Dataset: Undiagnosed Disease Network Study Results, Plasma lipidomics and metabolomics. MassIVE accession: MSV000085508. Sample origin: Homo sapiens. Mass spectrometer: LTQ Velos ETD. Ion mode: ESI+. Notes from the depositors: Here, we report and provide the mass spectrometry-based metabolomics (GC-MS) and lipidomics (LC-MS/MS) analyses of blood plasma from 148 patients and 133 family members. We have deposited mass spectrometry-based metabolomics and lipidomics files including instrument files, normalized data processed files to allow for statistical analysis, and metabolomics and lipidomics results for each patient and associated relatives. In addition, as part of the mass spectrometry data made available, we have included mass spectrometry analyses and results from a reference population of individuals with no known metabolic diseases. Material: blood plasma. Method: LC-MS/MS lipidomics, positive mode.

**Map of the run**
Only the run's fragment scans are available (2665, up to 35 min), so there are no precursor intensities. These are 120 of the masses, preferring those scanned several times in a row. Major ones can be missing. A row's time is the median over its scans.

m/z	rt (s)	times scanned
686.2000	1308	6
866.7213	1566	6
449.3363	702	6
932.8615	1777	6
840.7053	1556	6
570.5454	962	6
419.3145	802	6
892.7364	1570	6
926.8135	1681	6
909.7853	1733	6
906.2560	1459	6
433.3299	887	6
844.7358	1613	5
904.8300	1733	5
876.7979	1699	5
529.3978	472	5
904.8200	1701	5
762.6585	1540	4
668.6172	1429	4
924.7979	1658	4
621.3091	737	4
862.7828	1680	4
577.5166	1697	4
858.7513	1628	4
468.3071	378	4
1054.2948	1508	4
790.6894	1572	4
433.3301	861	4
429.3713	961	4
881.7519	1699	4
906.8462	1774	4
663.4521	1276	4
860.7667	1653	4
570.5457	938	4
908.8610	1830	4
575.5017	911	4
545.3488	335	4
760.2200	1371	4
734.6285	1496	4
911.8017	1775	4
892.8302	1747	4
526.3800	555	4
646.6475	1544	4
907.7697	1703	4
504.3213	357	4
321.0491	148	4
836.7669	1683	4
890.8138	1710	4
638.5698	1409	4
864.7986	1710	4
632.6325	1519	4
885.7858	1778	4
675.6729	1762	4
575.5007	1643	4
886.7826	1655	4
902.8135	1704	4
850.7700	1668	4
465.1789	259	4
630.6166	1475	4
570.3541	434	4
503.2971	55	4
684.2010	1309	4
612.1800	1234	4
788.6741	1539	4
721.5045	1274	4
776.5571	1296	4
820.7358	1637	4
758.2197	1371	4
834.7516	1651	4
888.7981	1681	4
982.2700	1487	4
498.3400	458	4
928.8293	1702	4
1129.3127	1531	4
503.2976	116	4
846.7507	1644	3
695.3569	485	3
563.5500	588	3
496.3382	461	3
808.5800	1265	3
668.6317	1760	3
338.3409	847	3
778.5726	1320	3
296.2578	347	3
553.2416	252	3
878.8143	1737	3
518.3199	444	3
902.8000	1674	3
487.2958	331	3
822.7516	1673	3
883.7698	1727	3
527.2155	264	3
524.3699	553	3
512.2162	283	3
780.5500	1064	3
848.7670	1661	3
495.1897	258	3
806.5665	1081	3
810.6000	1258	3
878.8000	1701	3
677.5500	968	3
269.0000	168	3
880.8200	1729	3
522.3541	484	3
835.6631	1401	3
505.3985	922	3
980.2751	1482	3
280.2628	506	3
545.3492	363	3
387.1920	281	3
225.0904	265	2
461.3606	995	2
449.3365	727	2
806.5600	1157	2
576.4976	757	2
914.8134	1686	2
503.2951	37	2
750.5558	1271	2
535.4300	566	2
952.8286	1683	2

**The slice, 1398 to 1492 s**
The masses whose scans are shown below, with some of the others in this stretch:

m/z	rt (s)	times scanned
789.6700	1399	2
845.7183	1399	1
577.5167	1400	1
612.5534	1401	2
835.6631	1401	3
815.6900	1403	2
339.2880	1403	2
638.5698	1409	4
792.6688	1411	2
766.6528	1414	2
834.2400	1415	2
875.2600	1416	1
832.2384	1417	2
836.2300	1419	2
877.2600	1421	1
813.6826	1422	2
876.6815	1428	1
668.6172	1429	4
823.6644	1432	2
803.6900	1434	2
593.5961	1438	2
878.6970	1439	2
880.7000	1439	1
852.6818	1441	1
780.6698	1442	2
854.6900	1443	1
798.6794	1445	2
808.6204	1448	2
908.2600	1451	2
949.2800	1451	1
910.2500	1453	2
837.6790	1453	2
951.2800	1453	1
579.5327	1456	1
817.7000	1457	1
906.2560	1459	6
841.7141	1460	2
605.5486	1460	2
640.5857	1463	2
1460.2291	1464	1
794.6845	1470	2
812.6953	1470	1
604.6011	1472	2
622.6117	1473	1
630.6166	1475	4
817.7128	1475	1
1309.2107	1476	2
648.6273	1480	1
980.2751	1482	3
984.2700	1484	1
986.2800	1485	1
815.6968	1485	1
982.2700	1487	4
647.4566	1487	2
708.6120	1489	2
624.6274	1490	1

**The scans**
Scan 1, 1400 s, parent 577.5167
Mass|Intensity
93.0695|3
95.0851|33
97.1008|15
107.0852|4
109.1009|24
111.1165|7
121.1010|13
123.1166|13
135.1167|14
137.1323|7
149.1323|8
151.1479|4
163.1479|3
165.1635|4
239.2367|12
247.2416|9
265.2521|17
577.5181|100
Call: The ion is C37H69O4+. Confidence 1.00.
Peak formulas, by exact mass:
m/z 93.0695 C7H9+
m/z 95.0851 C7H11+
m/z 97.1008 C7H13+
m/z 107.0852 C8H11+
m/z 109.1009 C8H13+
m/z 111.1165 C8H15+
m/z 121.1010 C9H13+
m/z 123.1166 C9H15+
m/z 135.1167 C10H15+
m/z 137.1323 C10H17+
m/z 149.1323 C11H17+
m/z 151.1479 C11H19+
m/z 163.1479 C12H19+
m/z 165.1635 C12H21+
m/z 239.2367 C16H31O+
m/z 247.2416 C18H31+
m/z 265.2521 C18H33O+
m/z 577.5181 C37H69O4+ precursor

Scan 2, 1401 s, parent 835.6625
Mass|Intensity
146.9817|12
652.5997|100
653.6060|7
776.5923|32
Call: Lipid SM 42:2;O2 (C47H93N2O6P, [M+Na]+); chains and positions are not fixed. Confidence 0.94.
Peak formulas, by exact mass:
m/z 146.9817 C2H5NaO4P+
m/z 776.5923 C44H84NNaO6P+ (loss of C3H9N)

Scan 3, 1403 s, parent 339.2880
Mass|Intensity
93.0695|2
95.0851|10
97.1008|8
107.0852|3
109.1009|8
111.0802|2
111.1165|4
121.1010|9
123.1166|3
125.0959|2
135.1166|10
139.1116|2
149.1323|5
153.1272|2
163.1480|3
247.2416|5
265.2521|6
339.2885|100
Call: The ion is C21H39O3+. Confidence 1.00.
Peak formulas, by exact mass:
m/z 93.0695 C7H9+
m/z 95.0851 C7H11+
m/z 97.1008 C7H13+
m/z 107.0852 C8H11+
m/z 109.1009 C8H13+
m/z 111.0802 C7H11O+
m/z 111.1165 C8H15+
m/z 121.1010 C9H13+
m/z 123.1166 C9H15+
m/z 125.0959 C8H13O+
m/z 135.1166 C10H15+
m/z 139.1116 C9H15O+
m/z 149.1323 C11H17+
m/z 153.1272 C10H17O+
m/z 163.1480 C12H19+
m/z 247.2416 C18H31+ (loss of C3H8O3)
m/z 265.2521 C18H33O+ (loss of C3H6O2)
m/z 339.2885 C21H39O3+ precursor

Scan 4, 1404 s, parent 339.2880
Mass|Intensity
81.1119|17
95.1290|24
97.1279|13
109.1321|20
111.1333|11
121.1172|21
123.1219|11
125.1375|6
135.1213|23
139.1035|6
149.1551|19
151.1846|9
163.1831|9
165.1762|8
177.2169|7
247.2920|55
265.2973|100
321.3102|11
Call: The ion is C21H39O3+. A better scan would help confirm this. Some main peaks are unassigned, so the spectrum may be mixed.

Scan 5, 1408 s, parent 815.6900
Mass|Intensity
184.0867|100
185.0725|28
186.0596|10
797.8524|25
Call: Tentative composition C47H94N2O6P+. What was isolated is the M+2 isotope of that ion.

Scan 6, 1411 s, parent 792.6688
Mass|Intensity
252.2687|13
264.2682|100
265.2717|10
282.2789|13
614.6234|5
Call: Probably HexCer 42:2;O2, C48H91NO8, as [M+H-H2O]+. Confidence 0.82.
Peak formulas, by exact mass:
m/z 252.2687 C17H34N+
m/z 264.2682 C18H34N+
m/z 282.2789 C18H36NO+
m/z 614.6234 C42H80NO+

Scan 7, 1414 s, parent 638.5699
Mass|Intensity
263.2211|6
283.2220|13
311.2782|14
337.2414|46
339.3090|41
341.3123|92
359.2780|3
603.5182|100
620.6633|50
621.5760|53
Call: Tentative composition C39H76NO5+. A better scan would help confirm this. Some main peaks are unassigned, so the spectrum may be mixed.

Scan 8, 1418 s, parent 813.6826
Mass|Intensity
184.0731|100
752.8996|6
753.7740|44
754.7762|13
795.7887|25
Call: Fragments are those of a sphingomyelin. Mass fits SM 42:2;O2, C47H93N2O6P, as [M+H]+. Only the total of carbons and double bonds is known.
Peak formulas, by exact mass:
m/z 184.0731 C5H15NO4P+

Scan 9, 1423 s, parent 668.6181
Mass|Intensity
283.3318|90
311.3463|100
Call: The ion is C41H82NO5+. A better scan would help confirm this. Some main peaks are unassigned, so the spectrum may be mixed.

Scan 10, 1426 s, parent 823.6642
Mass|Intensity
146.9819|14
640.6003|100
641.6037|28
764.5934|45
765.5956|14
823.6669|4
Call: C46H93N2NaO6P+; most likely C46H93N2O6P as [M+Na]+. No structure assigned. Confidence 0.90. Likely class: Sphingolipids.
Peak formulas, by exact mass:
m/z 146.9819 C2H5NaO4P+
m/z 764.5934 C43H84NNaO6P+ (loss of C3H9N)
m/z 823.6669 C46H93N2NaO6P+ precursor

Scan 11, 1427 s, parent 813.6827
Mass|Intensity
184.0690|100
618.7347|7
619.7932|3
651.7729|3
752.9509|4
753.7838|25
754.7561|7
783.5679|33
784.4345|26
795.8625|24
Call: The ion is C47H94N2O6P+.

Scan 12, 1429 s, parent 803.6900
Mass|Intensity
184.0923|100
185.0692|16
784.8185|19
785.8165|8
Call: Tentative composition C46H94N2O6P+. What was isolated is the M+2 isotope of that ion.

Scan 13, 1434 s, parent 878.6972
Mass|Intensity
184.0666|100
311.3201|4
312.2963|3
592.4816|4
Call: Tentative composition C52H97NO7P+.

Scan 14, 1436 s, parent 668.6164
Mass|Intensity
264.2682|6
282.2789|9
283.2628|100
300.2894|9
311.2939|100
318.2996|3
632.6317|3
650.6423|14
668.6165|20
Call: Tentative composition C41H82NO5+.
Peak formulas, by exact mass:
m/z 264.2682 C18H34N+
m/z 282.2789 C18H36NO+
m/z 283.2628 C18H35O2+
m/z 300.2894 C18H38NO2+
m/z 311.2939 C20H39O2+
m/z 668.6165 C41H82NO5+ precursor

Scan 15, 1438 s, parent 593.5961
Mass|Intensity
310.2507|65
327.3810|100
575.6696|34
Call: The ion is C38H77N2O2+. A better scan would help confirm this. Some main peaks are unassigned, so the spectrum may be mixed.

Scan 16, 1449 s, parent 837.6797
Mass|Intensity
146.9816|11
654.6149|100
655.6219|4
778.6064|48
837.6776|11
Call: Probably SM 42:1;O2, C47H95N2O6P, as [M+Na]+. Confidence 0.83.
Peak formulas, by exact mass:
m/z 146.9816 C2H5NaO4P+
m/z 778.6064 C44H86NNaO6P+ (loss of C3H9N)
m/z 837.6776 C47H95N2NaO6P+ precursor

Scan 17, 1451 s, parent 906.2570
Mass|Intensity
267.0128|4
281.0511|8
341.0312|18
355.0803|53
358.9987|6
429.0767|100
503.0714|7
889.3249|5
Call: Reads as siloxane background ion. A better scan would help confirm this. Confidence 0.93.

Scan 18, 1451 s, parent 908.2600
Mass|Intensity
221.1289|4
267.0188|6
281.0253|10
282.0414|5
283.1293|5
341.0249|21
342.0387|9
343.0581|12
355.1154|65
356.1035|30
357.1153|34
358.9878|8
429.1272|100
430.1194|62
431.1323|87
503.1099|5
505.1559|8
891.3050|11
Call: Reads as siloxane background ion. A better scan would help confirm this. Confidence 0.93.

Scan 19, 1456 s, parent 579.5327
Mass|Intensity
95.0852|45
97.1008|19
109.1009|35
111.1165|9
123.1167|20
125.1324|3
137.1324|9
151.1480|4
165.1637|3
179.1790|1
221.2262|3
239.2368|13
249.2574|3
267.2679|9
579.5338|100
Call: The ion is C37H71O4+. Confidence 1.00. Likely class: Glycerolipids.
Peak formulas, by exact mass:
m/z 95.0852 C7H11+
m/z 97.1008 C7H13+
m/z 109.1009 C8H13+
m/z 111.1165 C8H15+
m/z 123.1167 C9H15+
m/z 125.1324 C9H17+
m/z 137.1324 C10H17+
m/z 151.1480 C11H19+
m/z 165.1637 C12H21+
m/z 221.2262 C16H29+
m/z 239.2368 C16H31O+
m/z 249.2574 C18H33+
m/z 267.2679 C18H35O+
m/z 579.5338 C37H71O4+ precursor

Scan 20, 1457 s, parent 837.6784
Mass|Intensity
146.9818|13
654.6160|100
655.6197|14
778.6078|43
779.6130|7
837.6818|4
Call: C47H95N2NaO6P+; most likely C47H95N2O6P as [M+Na]+. No structure assigned. Confidence 0.99. Likely class: Sphingolipids.
Peak formulas, by exact mass:
m/z 146.9818 C2H5NaO4P+
m/z 778.6078 C44H86NNaO6P+ (loss of C3H9N)
m/z 837.6818 C47H95N2NaO6P+ precursor

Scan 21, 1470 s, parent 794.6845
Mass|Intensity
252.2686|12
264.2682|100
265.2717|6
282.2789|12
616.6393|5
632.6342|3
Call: C48H92NO7+; most likely C48H93NO8 as [M+H-H2O]+. No structure assigned. Confidence 0.99.
Peak formulas, by exact mass:
m/z 252.2686 C17H34N+
m/z 264.2682 C18H34N+
m/z 282.2789 C18H36NO+
m/z 616.6393 C42H82NO+

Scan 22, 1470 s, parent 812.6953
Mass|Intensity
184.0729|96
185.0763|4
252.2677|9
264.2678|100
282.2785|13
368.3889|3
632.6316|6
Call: Lipid: HexCer 18:1;O2/24:0 (C48H93NO8, [M+H]+). Double-bond positions are not determined.
Peak formulas, by exact mass:
m/z 252.2677 C17H34N+
m/z 264.2678 C18H34N+
m/z 282.2785 C18H36NO+
m/z 632.6316 C42H82NO2+

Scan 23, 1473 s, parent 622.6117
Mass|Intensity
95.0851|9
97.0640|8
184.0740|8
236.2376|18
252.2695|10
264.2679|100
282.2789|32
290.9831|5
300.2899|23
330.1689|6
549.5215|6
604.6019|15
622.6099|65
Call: Level 3: Cer 18:1;O2/22:0 | C40H79NO3 | [M+H]+.
Peak formulas, by exact mass:
m/z 95.0851 C7H11+
m/z 97.0640 C6H9O+
m/z 236.2376 C16H30N+
m/z 264.2679 C18H34N+
m/z 282.2789 C18H36NO+
m/z 300.2899 C18H38NO2+
m/z 549.5215 C36H69O3+ (loss of C4H11N)
m/z 604.6019 C40H78NO2+ (loss of H2O)
m/z 622.6099 C40H80NO3+ precursor

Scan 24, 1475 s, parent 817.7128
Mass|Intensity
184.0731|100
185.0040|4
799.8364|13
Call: sphingomyelin; SM 42:0;O2; C47H97N2O6P; [M+H]+. Only the total of carbons and double bonds is known.
Peak formulas, by exact mass:
m/z 184.0731 C5H15NO4P+

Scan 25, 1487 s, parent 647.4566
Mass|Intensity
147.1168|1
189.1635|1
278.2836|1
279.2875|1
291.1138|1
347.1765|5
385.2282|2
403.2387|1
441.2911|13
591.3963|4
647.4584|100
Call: C42H64O3P+; most likely C42H63O3P as [M+H]+. No structure assigned. Confidence 0.96. Likely class: Benzene and substituted derivatives.
Peak formulas, by exact mass:
m/z 147.1168 C11H15+
m/z 189.1635 C14H21+
m/z 291.1138 C16H20O3P+
m/z 347.1765 C20H28O3P+
m/z 403.2387 C24H36O3P+
m/z 591.3963 C38H56O3P+ (loss of C4H8)
m/z 647.4584 C42H64O3P+ precursor
Possible structures for C42H63O3P [M+H]+ (probability):
Irgafos 168, CC(C)(C)c1ccc(OP(Oc2ccc(C(C)(C)C)cc2C(C)(C)C)Oc2ccc(C(C)(C)C)cc2C(C)(C)C)c(C(C)(C)C)c1 0.42
tris(3,5-ditert-butylphenyl) phosphite, CC(C)(C)c1cc(OP(Oc2cc(C(C)(C)C)cc(C(C)(C)C)c2)Oc2cc(C(C)(C)C)cc(C(C)(C)C)c2)cc(C(C)(C)C)c1 0.03
something else 0.55

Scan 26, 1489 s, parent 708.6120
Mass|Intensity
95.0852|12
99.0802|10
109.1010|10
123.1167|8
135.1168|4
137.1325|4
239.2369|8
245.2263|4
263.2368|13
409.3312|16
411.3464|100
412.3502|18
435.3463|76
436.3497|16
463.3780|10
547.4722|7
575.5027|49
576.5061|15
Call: Level 3: TG 40:2 | C43H78O6 | [M+NH4]+. Only the total of carbons and double bonds is known.
Peak formulas, by exact mass:
m/z 95.0852 C7H11+
m/z 99.0802 C6H11O+
m/z 109.1010 C8H13+
m/z 123.1167 C9H15+
m/z 137.1325 C10H17+
m/z 239.2369 C16H31O+
m/z 263.2368 C18H31O+
m/z 409.3312 C25H45O4+
m/z 411.3464 C25H47O4+
m/z 435.3463 C27H47O4+
m/z 463.3780 C29H51O4+
m/z 547.4722 C35H63O4+
m/z 575.5027 C37H67O4+

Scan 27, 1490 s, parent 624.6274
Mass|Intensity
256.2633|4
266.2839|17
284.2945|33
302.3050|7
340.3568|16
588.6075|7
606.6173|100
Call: Cer 40:0;O2, C40H81NO3, [M+H]+ (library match). Only the total of carbons and double bonds is known.
Peak formulas, by exact mass:
m/z 256.2633 C16H34NO+
m/z 266.2839 C18H36N+
m/z 284.2945 C18H38NO+
m/z 302.3050 C18H40NO2+
m/z 340.3568 C22H46NO+
m/z 588.6075 C40H78NO+ (loss of 2 H2O)
m/z 606.6173 C40H80NO2+ (loss of H2O)

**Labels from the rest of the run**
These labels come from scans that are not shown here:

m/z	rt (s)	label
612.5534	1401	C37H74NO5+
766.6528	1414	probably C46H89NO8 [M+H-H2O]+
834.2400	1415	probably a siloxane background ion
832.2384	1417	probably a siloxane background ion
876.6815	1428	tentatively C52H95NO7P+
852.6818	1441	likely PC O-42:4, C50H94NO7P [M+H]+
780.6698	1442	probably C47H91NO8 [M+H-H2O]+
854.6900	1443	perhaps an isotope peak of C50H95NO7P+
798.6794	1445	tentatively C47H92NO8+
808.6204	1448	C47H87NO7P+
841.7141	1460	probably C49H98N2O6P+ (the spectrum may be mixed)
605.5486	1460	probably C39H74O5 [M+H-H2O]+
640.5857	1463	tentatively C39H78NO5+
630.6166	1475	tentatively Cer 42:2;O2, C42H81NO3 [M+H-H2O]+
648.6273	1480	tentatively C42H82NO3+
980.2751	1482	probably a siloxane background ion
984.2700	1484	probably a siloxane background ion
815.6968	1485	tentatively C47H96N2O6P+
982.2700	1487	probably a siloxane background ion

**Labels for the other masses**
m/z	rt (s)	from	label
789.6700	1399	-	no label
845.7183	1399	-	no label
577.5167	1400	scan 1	C37H69O4+
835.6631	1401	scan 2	SM 42:2;O2, C47H93N2O6P [M+Na]+
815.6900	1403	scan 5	perhaps an isotope peak of C47H94N2O6P+
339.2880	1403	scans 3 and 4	C21H39O3+
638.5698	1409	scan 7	tentatively C39H76NO5+ (the spectrum may be mixed)
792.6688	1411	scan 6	likely HexCer 42:2;O2, C48H91NO8 [M+H-H2O]+
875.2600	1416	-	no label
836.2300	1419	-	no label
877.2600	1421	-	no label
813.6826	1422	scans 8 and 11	SM 42:2;O2, C47H93N2O6P [M+H]+
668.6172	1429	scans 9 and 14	probably C41H82NO5+ (the spectrum may be mixed)
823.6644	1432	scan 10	probably C46H93N2O6P [M+Na]+
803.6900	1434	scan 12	perhaps an isotope peak of C46H94N2O6P+
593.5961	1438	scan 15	probably C38H77N2O2+ (the spectrum may be mixed)
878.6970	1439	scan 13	tentatively C52H97NO7P+
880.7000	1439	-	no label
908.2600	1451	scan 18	probably a siloxane background ion
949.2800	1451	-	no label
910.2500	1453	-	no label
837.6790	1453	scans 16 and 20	likely SM 42:1;O2, C47H95N2O6P [M+Na]+
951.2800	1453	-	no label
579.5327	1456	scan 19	C37H71O4+
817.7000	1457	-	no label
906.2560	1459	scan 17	probably a siloxane background ion
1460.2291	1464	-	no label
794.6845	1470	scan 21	probably C48H93NO8 [M+H-H2O]+
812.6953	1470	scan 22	HexCer 18:1;O2/24:0, C48H93NO8 [M+H]+
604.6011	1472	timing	probably [M+H-H2O]+ of the molecule that gives 622.6117 (Cer 18:1;O2/22:0)
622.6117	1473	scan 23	Cer 18:1;O2/22:0, C40H79NO3 [M+H]+
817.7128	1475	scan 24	SM 42:0;O2, C47H97N2O6P [M+H]+
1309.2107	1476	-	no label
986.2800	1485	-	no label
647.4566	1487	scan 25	probably C42H63O3P [M+H]+
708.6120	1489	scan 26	TG 40:2, C43H78O6 [M+NH4]+
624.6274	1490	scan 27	putatively Cer 40:0;O2, C40H81NO3 [M+H]+

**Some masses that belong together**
- At 1473 s, 2 masses probably come from one molecule, Cer 18:1;O2/22:0 (C40H79NO3): 622.6117 [M+H]+ and 604.6011 [M+H-H2O]+.